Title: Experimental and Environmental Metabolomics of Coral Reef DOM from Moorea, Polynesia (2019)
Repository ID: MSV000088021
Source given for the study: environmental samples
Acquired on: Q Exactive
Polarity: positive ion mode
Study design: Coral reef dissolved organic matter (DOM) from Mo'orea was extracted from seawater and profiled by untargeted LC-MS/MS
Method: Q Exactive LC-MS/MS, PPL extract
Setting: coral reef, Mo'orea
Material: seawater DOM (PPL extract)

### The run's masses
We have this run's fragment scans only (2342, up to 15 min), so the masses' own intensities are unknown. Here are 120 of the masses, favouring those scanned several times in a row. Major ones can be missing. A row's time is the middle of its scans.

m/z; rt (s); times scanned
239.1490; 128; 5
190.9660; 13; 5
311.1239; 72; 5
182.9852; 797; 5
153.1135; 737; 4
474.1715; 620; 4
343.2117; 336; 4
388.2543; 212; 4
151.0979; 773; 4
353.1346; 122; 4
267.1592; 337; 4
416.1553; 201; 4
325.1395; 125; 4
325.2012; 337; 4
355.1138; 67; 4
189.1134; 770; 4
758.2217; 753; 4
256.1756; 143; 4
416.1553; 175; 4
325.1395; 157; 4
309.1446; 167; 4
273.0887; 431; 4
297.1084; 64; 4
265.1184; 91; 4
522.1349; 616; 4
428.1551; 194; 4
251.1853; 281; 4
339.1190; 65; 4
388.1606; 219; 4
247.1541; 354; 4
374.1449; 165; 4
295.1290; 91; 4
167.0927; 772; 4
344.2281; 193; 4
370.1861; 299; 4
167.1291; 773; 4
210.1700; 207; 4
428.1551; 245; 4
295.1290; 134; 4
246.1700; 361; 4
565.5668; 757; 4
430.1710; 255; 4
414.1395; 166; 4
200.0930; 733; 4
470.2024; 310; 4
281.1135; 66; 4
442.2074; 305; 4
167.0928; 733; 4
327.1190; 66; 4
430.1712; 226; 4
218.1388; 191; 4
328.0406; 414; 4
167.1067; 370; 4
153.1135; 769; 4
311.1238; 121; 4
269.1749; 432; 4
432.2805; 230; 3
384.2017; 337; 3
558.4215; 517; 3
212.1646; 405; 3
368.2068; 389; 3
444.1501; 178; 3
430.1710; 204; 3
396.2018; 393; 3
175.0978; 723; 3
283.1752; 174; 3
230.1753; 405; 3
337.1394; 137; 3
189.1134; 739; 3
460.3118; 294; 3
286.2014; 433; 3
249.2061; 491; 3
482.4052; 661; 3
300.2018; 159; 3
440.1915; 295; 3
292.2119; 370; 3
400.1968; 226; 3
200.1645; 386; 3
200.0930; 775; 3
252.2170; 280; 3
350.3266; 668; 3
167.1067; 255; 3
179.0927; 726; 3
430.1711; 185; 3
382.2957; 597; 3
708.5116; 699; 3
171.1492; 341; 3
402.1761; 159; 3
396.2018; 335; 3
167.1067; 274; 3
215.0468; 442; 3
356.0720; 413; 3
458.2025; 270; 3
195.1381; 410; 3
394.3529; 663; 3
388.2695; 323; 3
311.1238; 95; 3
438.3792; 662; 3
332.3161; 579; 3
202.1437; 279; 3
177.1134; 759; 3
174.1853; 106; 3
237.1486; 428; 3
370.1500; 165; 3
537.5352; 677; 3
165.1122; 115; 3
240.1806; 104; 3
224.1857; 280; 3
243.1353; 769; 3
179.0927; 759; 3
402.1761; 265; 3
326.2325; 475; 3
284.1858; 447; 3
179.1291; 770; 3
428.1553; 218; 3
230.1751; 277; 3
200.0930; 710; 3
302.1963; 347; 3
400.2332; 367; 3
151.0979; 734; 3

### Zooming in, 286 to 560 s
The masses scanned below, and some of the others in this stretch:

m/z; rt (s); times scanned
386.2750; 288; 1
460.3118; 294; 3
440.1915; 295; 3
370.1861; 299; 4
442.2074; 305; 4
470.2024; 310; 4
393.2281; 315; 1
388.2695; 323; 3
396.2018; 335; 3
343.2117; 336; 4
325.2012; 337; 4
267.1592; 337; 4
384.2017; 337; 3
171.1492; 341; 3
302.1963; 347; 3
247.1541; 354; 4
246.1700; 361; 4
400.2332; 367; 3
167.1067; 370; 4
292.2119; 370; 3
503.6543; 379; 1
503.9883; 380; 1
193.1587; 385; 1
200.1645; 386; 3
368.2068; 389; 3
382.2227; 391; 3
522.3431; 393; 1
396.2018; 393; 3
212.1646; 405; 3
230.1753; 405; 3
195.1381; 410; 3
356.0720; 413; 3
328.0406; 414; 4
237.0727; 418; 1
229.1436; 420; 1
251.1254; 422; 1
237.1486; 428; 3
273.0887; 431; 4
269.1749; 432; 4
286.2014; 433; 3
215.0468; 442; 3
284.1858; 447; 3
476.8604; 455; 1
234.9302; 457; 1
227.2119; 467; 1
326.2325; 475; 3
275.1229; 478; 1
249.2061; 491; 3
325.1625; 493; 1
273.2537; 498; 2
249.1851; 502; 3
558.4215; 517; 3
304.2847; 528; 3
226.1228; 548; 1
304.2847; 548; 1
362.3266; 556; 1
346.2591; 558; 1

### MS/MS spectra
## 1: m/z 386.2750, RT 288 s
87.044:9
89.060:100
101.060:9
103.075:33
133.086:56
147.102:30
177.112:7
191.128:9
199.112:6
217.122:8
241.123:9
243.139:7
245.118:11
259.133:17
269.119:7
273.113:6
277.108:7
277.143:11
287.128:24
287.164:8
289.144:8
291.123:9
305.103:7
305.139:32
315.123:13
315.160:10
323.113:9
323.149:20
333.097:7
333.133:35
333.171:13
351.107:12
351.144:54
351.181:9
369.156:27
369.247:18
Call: C17H40NO8+; most likely C17H36O8 as [M+NH4]+. No structure assigned. Some main peaks are unassigned, so the spectrum may be mixed.

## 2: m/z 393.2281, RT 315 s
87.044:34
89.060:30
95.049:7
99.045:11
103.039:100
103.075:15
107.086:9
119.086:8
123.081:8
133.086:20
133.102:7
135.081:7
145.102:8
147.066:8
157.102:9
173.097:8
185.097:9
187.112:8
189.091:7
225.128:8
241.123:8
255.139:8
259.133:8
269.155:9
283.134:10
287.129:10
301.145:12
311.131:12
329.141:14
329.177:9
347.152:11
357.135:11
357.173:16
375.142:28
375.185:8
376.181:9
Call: Small ions: 157.102 C12H13+, 135.081 C9H11O+, 133.086 C6H13O3+, 123.081 C8H11O+, 119.086 C9H11+, 107.086 C8H11+, 103.075 C5H11O2+, 103.039 C4H7O3+, 99.045 C5H7O2+, 95.049 C6H7O+, 89.060 C4H9O2+, 87.044 C4H7O2+. Possible markers: 133.086 (polyethylene glycol unit), 89.060 (polyethylene glycol unit). Candidate ion formulas, none certain: C22H33O6+ 0.15.

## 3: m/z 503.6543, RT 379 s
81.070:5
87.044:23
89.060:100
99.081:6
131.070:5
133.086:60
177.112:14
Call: Small ions: 133.086 C6H13O3+, 99.081 C6H11O+, 89.060 C4H9O2+, 87.044 C4H7O2+. Possible markers: 133.086 (polyethylene glycol unit), 89.060 (polyethylene glycol unit).

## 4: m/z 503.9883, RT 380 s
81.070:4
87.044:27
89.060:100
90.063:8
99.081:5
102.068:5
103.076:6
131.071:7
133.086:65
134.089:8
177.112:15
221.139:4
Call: Small ions: 133.086 C6H13O3+, 131.071 C6H11O3+, 103.076 C5H11O2+, 99.081 C6H11O+, 89.060 C4H9O2+, 87.044 C4H7O2+. Possible markers: 133.086 (polyethylene glycol unit), 89.060 (polyethylene glycol unit).

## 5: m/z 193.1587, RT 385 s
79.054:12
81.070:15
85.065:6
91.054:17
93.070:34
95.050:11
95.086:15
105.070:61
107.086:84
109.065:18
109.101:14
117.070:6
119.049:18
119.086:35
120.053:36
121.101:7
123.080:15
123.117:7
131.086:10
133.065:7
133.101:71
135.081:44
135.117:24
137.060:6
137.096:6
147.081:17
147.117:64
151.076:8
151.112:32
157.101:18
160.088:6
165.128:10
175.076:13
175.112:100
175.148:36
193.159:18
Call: Composition C13H21O+; not identified further.
Annotated peaks:
79.054: C6H7+
81.070: C6H9+
85.065: C5H9O+
91.054: C7H7+
93.070: C7H9+
95.050: C6H7O+ loss of C7H14
95.086: C7H11+ loss of C6H10O
105.070: C8H9+ loss of C5H12O
107.086: C8H11+ loss of C5H10O
109.065: C7H9O+ loss of C6H12
109.101: C8H13+ loss of C5H8O
119.086: C9H11+ loss of C4H10O
121.101: C9H13+ loss of C4H8O
123.080: C8H11O+ loss of C5H10
123.117: C9H15+ loss of C4H6O
131.086: C10H11+
133.101: C10H13+ loss of C3H8O
135.081: C9H11O+ loss of C4H10
135.117: C10H15+ loss of C3H6O
137.096: C9H13O+ loss of C4H8
147.117: C11H15+ loss of C2H6O
151.112: C10H15O+ loss of C3H6
165.128: C11H17O+ loss of C2H4
175.148: C13H19+ loss of H2O
193.159: C13H21O+ precursor

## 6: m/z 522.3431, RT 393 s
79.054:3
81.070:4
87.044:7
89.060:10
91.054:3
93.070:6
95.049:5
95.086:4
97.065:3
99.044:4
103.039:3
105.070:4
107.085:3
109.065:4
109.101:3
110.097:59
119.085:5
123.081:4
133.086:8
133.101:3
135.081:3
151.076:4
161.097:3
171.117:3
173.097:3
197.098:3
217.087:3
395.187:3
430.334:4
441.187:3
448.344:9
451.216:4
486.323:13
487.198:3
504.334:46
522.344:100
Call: C29H48NO7+; most likely C29H47NO7 as [M+H]+. No structure assigned.
Annotated peaks:
79.054: C6H7+
81.070: C6H9+
87.044: C4H7O2+
91.054: C7H7+
93.070: C7H9+
95.049: C6H7O+
95.086: C7H11+
97.065: C6H9O+
99.044: C5H7O2+
103.039: C4H7O3+
105.070: C8H9+
107.085: C8H11+
109.065: C7H9O+
109.101: C8H13+
110.097: C7H12N+
119.085: C9H11+
123.081: C8H11O+
133.101: C10H13+
135.081: C9H11O+
151.076: C9H11O2+
161.097: C11H13O+
171.117: C13H15+
173.097: C12H13O+
217.087: C13H13O3+
486.323: C29H44NO5+ loss of 2 H2O
522.344: C29H48NO7+ precursor

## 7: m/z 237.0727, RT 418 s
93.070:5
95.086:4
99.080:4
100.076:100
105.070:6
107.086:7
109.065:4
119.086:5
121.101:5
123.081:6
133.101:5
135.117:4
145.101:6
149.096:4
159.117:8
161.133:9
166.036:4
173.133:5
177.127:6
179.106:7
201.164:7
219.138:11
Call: Small ions: 123.081 C8H11O+, 107.086 C8H11+, 105.070 C8H9+. Candidate ion formulas, none certain: C8H17N2O2S2+ 0.12.

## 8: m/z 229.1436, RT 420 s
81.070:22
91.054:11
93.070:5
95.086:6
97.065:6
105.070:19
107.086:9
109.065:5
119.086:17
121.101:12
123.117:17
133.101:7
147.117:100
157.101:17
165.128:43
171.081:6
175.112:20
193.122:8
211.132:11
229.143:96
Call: C12H20O4, [M+H]+: FA 12:2;O2 or an isomer (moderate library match).
Annotated peaks:
81.070: C6H9+
91.054: C7H7+
93.070: C7H9+
95.086: C7H11+
97.065: C6H9O+
105.070: C8H9+
107.086: C8H11+
109.065: C7H9O+
119.086: C9H11+
121.101: C9H13+
123.117: C9H15+
133.101: C10H13+
147.117: C11H15+
157.101: C12H13+
165.128: C11H17O+ loss of CH2O2 + H2O
175.112: C12H15O+ loss of 3 H2O
193.122: C12H17O2+ loss of 2 H2O
229.143: C12H21O4+ precursor

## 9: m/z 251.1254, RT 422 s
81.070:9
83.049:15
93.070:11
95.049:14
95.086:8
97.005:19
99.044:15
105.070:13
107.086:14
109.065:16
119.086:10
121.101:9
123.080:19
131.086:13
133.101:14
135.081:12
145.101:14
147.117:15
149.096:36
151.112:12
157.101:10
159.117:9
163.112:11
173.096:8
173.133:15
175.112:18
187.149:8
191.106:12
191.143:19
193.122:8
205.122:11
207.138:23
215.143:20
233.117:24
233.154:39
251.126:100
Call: Appears at about the same time as scan 8, and together they fit one molecule, C12H20O4, as [M+H]+ there and [M+Na]+ here. The ion is then C12H20NaO4+.
Annotated peaks:
81.070: C6H9+
83.049: C5H7O+
93.070: C7H9+
95.049: C6H7O+
95.086: C7H11+
99.044: C5H7O2+
105.070: C8H9+
107.086: C8H11+
109.065: C7H9O+
119.086: C9H11+
121.101: C9H13+
123.080: C8H11O+
131.086: C10H11+
133.101: C10H13+
135.081: C9H11O+
145.101: C11H13+
147.117: C11H15+
149.096: C10H13O+
151.112: C10H15O+
157.101: C12H13+
159.117: C12H15+
163.112: C11H15O+
173.096: C12H13O+
175.112: C12H15O+
191.106: C12H15O2+
193.122: C12H17O2+
251.126: C12H20NaO4+ precursor

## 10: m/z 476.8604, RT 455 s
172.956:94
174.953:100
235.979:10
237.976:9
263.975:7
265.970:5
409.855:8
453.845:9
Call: Reads as inorganic or metal-containing ion.

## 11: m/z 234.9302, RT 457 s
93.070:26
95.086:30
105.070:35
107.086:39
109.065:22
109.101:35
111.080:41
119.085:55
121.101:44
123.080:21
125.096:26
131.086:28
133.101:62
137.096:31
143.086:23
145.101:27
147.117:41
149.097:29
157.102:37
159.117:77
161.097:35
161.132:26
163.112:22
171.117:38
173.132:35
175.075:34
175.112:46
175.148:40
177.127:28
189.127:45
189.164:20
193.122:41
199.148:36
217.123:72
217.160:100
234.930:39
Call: No confident match or formula.

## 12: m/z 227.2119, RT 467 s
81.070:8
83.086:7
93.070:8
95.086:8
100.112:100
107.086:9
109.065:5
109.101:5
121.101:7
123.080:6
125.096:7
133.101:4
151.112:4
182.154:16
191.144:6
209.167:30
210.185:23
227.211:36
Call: C13H27N2O+; most likely C13H26N2O as [M+H]+. No structure assigned.
Annotated peaks:
81.070: C6H9+
83.086: C6H11+
93.070: C7H9+
95.086: C7H11+
100.112: C6H14N+
107.086: C8H11+
109.065: C7H9O+
109.101: C8H13+
121.101: C9H13+
123.080: C8H11O+
125.096: C8H13O+
182.154: C11H20NO+ loss of C2H7N
210.185: C13H24NO+ loss of NH3
227.211: C13H27N2O+ precursor

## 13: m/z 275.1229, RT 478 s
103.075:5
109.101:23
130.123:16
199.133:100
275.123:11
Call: Small ions: 130.123 C7H16NO+, 109.101 C8H13+.

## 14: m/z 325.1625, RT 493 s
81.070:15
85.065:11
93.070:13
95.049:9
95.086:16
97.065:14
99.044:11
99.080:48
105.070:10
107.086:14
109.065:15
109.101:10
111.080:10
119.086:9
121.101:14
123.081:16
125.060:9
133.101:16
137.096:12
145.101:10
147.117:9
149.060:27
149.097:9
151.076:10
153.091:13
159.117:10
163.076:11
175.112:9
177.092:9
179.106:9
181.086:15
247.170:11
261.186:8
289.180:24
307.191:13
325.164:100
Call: Ion formula probably C15H26NaO6+.
Annotated peaks:
81.070: C6H9+
85.065: C5H9O+
93.070: C7H9+
95.049: C6H7O+
95.086: C7H11+
97.065: C6H9O+
99.044: C5H7O2+
99.080: C6H11O+
105.070: C8H9+
107.086: C8H11+
109.065: C7H9O+
109.101: C8H13+
111.080: C7H11O+
119.086: C9H11+
121.101: C9H13+
123.081: C8H11O+
125.060: C7H9O2+
133.101: C10H13+
137.096: C9H13O+
145.101: C11H13+
147.117: C11H15+
149.060: C9H9O2+
149.097: C10H13O+
151.076: C9H11O2+
153.091: C9H13O2+
159.117: C12H15+
163.076: C10H11O2+
175.112: C12H15O+
177.092: C11H13O2+
179.106: C11H15O2+
181.086: C10H13O3+
325.164: C15H26NaO6+ precursor

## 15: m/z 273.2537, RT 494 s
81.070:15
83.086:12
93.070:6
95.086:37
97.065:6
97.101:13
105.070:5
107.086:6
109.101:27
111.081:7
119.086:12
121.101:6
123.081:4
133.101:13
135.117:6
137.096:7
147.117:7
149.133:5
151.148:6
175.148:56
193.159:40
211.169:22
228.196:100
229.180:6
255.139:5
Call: Mass differences fit C2H7N to 228.196. Small ions: 151.148 C11H19+, 109.101 C8H13+, 97.101 C7H13+, 95.086 C7H11+, 83.086 C6H11+, 81.070 C6H9+. Candidate ion formulas, none certain: C15H33N2O2+ 0.16.

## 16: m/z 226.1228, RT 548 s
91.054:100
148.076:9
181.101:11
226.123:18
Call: Composition C15H16NO+; not identified further.
Annotated peaks:
91.054: C7H7+
148.076: C9H10NO+ loss of C6H6
181.101: C14H13+ loss of CH3NO
226.123: C15H16NO+ precursor

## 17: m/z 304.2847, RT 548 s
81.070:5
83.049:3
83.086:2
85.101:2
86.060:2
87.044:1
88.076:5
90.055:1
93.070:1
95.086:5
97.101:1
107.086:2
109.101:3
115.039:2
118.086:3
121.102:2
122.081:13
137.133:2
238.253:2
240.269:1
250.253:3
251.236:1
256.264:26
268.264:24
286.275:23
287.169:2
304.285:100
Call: C17H38NO3+; most likely C17H37NO3 as [M+H]+. No structure assigned.
Annotated peaks:
81.070: C6H9+
83.049: C5H7O+
83.086: C6H11+
85.101: C6H13+
86.060: C4H8NO+
87.044: C4H7O2+
88.076: C4H10NO+
90.055: C3H8NO2+
93.070: C7H9+
95.086: C7H11+
97.101: C7H13+
107.086: C8H11+
109.101: C8H13+
118.086: C5H12NO2+
121.102: C9H13+
122.081: C4H12NO3+
137.133: C10H17+
238.253: C16H32N+
240.269: C16H34N+ loss of CH2O2 + H2O
250.253: C17H32N+ loss of 3 H2O
251.236: C17H31O+ loss of 2 H2O + NH3
256.264: C16H34NO+ loss of CH4O2
268.264: C17H34NO+ loss of 2 H2O
286.275: C17H36NO2+ loss of H2O
304.285: C17H38NO3+ precursor
Candidates for C17H37NO3 [M+H]+, with the chance of each:
N,N-bis(2-hydroxyethyl)tridecan-1-amine oxide, CCCCCCCCCCCCC[N+]([O-])(CCO)CCO: 0.13
something else: 0.87

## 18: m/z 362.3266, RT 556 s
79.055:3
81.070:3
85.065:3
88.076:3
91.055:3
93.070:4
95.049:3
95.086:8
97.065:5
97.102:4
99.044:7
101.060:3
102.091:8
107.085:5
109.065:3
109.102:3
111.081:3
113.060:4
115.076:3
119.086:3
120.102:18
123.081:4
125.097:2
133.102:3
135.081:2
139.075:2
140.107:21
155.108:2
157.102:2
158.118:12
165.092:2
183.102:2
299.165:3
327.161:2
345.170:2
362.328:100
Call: C20H44NO4+; most likely C20H44NO4 as [M]+. No structure assigned.
Annotated peaks:
79.055: C6H7+
81.070: C6H9+
85.065: C5H9O+
88.076: C4H10NO+
91.055: C7H7+
93.070: C7H9+
95.049: C6H7O+
95.086: C7H11+
97.065: C6H9O+
97.102: C7H13+
99.044: C5H7O2+
101.060: C5H9O2+
102.091: C5H12NO+
107.085: C8H11+
109.065: C7H9O+
109.102: C8H13+
111.081: C7H11O+
113.060: C6H9O2+
115.076: C6H11O2+
119.086: C9H11+
120.102: C5H14NO2+
123.081: C8H11O+
125.097: C8H13O+
133.102: C10H13+
135.081: C9H11O+
139.075: C8H11O2+
140.107: C8H14NO+
155.108: C9H15O2+
158.118: C8H16NO2+
362.328: C20H44NO4+ precursor

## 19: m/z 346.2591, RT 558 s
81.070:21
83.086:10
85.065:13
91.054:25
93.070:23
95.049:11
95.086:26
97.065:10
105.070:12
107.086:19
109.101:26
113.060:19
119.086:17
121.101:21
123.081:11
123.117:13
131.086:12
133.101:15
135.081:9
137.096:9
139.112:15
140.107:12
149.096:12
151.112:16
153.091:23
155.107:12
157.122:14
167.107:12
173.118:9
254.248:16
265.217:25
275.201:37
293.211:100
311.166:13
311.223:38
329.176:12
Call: Composition C18H36NO5+; not identified further.
Annotated peaks:
81.070: C6H9+
83.086: C6H11+
85.065: C5H9O+
91.054: C7H7+
93.070: C7H9+
95.049: C6H7O+
95.086: C7H11+
97.065: C6H9O+
105.070: C8H9+
107.086: C8H11+
109.101: C8H13+
113.060: C6H9O2+
119.086: C9H11+
121.101: C9H13+
123.081: C8H11O+
123.117: C9H15+
131.086: C10H11+
133.101: C10H13+
135.081: C9H11O+
137.096: C9H13O+
139.112: C9H15O+
149.096: C10H13O+
151.112: C10H15O+
153.091: C9H13O2+
155.107: C9H15O2+
157.122: C9H17O2+
167.107: C10H15O2+
173.118: C9H17O3+
254.248: C16H32NO+ loss of C2H4O4
265.217: C17H29O2+
275.201: C18H27O2+
293.211: C18H29O3+ loss of 2 H2O + NH3
311.223: C18H31O4+ loss of H2O + NH3

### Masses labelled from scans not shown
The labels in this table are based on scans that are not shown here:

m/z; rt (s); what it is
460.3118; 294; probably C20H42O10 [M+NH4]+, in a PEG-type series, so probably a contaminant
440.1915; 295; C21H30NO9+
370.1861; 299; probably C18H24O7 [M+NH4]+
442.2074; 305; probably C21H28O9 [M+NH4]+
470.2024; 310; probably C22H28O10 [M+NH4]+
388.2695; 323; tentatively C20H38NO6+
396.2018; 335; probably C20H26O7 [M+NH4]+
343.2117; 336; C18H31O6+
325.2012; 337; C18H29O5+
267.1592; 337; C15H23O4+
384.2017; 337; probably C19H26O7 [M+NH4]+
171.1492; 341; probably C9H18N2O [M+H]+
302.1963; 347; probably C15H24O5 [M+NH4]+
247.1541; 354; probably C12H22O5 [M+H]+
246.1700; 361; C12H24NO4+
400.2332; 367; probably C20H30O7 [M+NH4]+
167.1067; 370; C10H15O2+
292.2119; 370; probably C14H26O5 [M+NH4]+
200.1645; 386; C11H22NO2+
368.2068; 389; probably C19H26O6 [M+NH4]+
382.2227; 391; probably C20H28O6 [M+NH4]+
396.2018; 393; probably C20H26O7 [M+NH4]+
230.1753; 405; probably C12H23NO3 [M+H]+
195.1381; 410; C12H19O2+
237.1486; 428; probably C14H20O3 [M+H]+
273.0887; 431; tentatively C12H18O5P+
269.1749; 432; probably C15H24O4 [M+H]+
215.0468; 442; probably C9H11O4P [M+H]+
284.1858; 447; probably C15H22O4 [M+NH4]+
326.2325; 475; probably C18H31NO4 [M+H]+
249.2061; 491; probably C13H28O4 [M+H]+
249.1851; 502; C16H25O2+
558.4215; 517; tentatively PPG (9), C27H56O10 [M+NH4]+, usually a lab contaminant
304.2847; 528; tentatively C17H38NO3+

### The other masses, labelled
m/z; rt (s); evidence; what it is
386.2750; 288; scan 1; probably C17H36O8 [M+NH4]+ (the spectrum may be mixed)
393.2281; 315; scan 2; unknown
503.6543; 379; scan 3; unknown
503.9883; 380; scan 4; unknown
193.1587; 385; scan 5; C13H21O+
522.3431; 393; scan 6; probably C29H47NO7 [M+H]+
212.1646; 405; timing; probably [M+H-H2O]+ of the molecule that gives 230.1753 (C12H23NO3)
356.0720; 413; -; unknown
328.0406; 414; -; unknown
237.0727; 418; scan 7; unknown
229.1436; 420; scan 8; tentatively FA 12:2;O2 or an isomer, C12H20O4 [M+H]+
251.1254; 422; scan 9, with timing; probably [M+Na]+ of the molecule that gives 229.1436 (tentatively FA 12:2;O2 or an isomer)
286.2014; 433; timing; probably [M+NH4]+ of the molecule that gives 269.1749 (C15H24O4)
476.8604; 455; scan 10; probably an inorganic or metal-containing ion
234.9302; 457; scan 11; unknown
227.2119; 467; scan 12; probably C13H26N2O [M+H]+
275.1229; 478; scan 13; unknown
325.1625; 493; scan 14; tentatively C15H26NaO6+
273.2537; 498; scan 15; unknown
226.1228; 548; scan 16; C15H16NO+
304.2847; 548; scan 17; probably C17H37NO3 [M+H]+
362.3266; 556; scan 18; probably C20H44NO4 [M]+
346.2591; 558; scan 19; C18H36NO5+

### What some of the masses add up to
- At 405 s, 2 masses probably come from one molecule, C12H23NO3: 230.1753 [M+H]+ and 212.1646 [M+H-H2O]+.
- At 420 s, 2 masses probably come from one molecule, tentatively FA 12:2;O2 or an isomer (C12H20O4): 229.1436 [M+H]+ and 251.1254 [M+Na]+.
- At 432 s, 2 masses probably come from one molecule, C15H24O4: 269.1749 [M+H]+ and 286.2014 [M+NH4]+.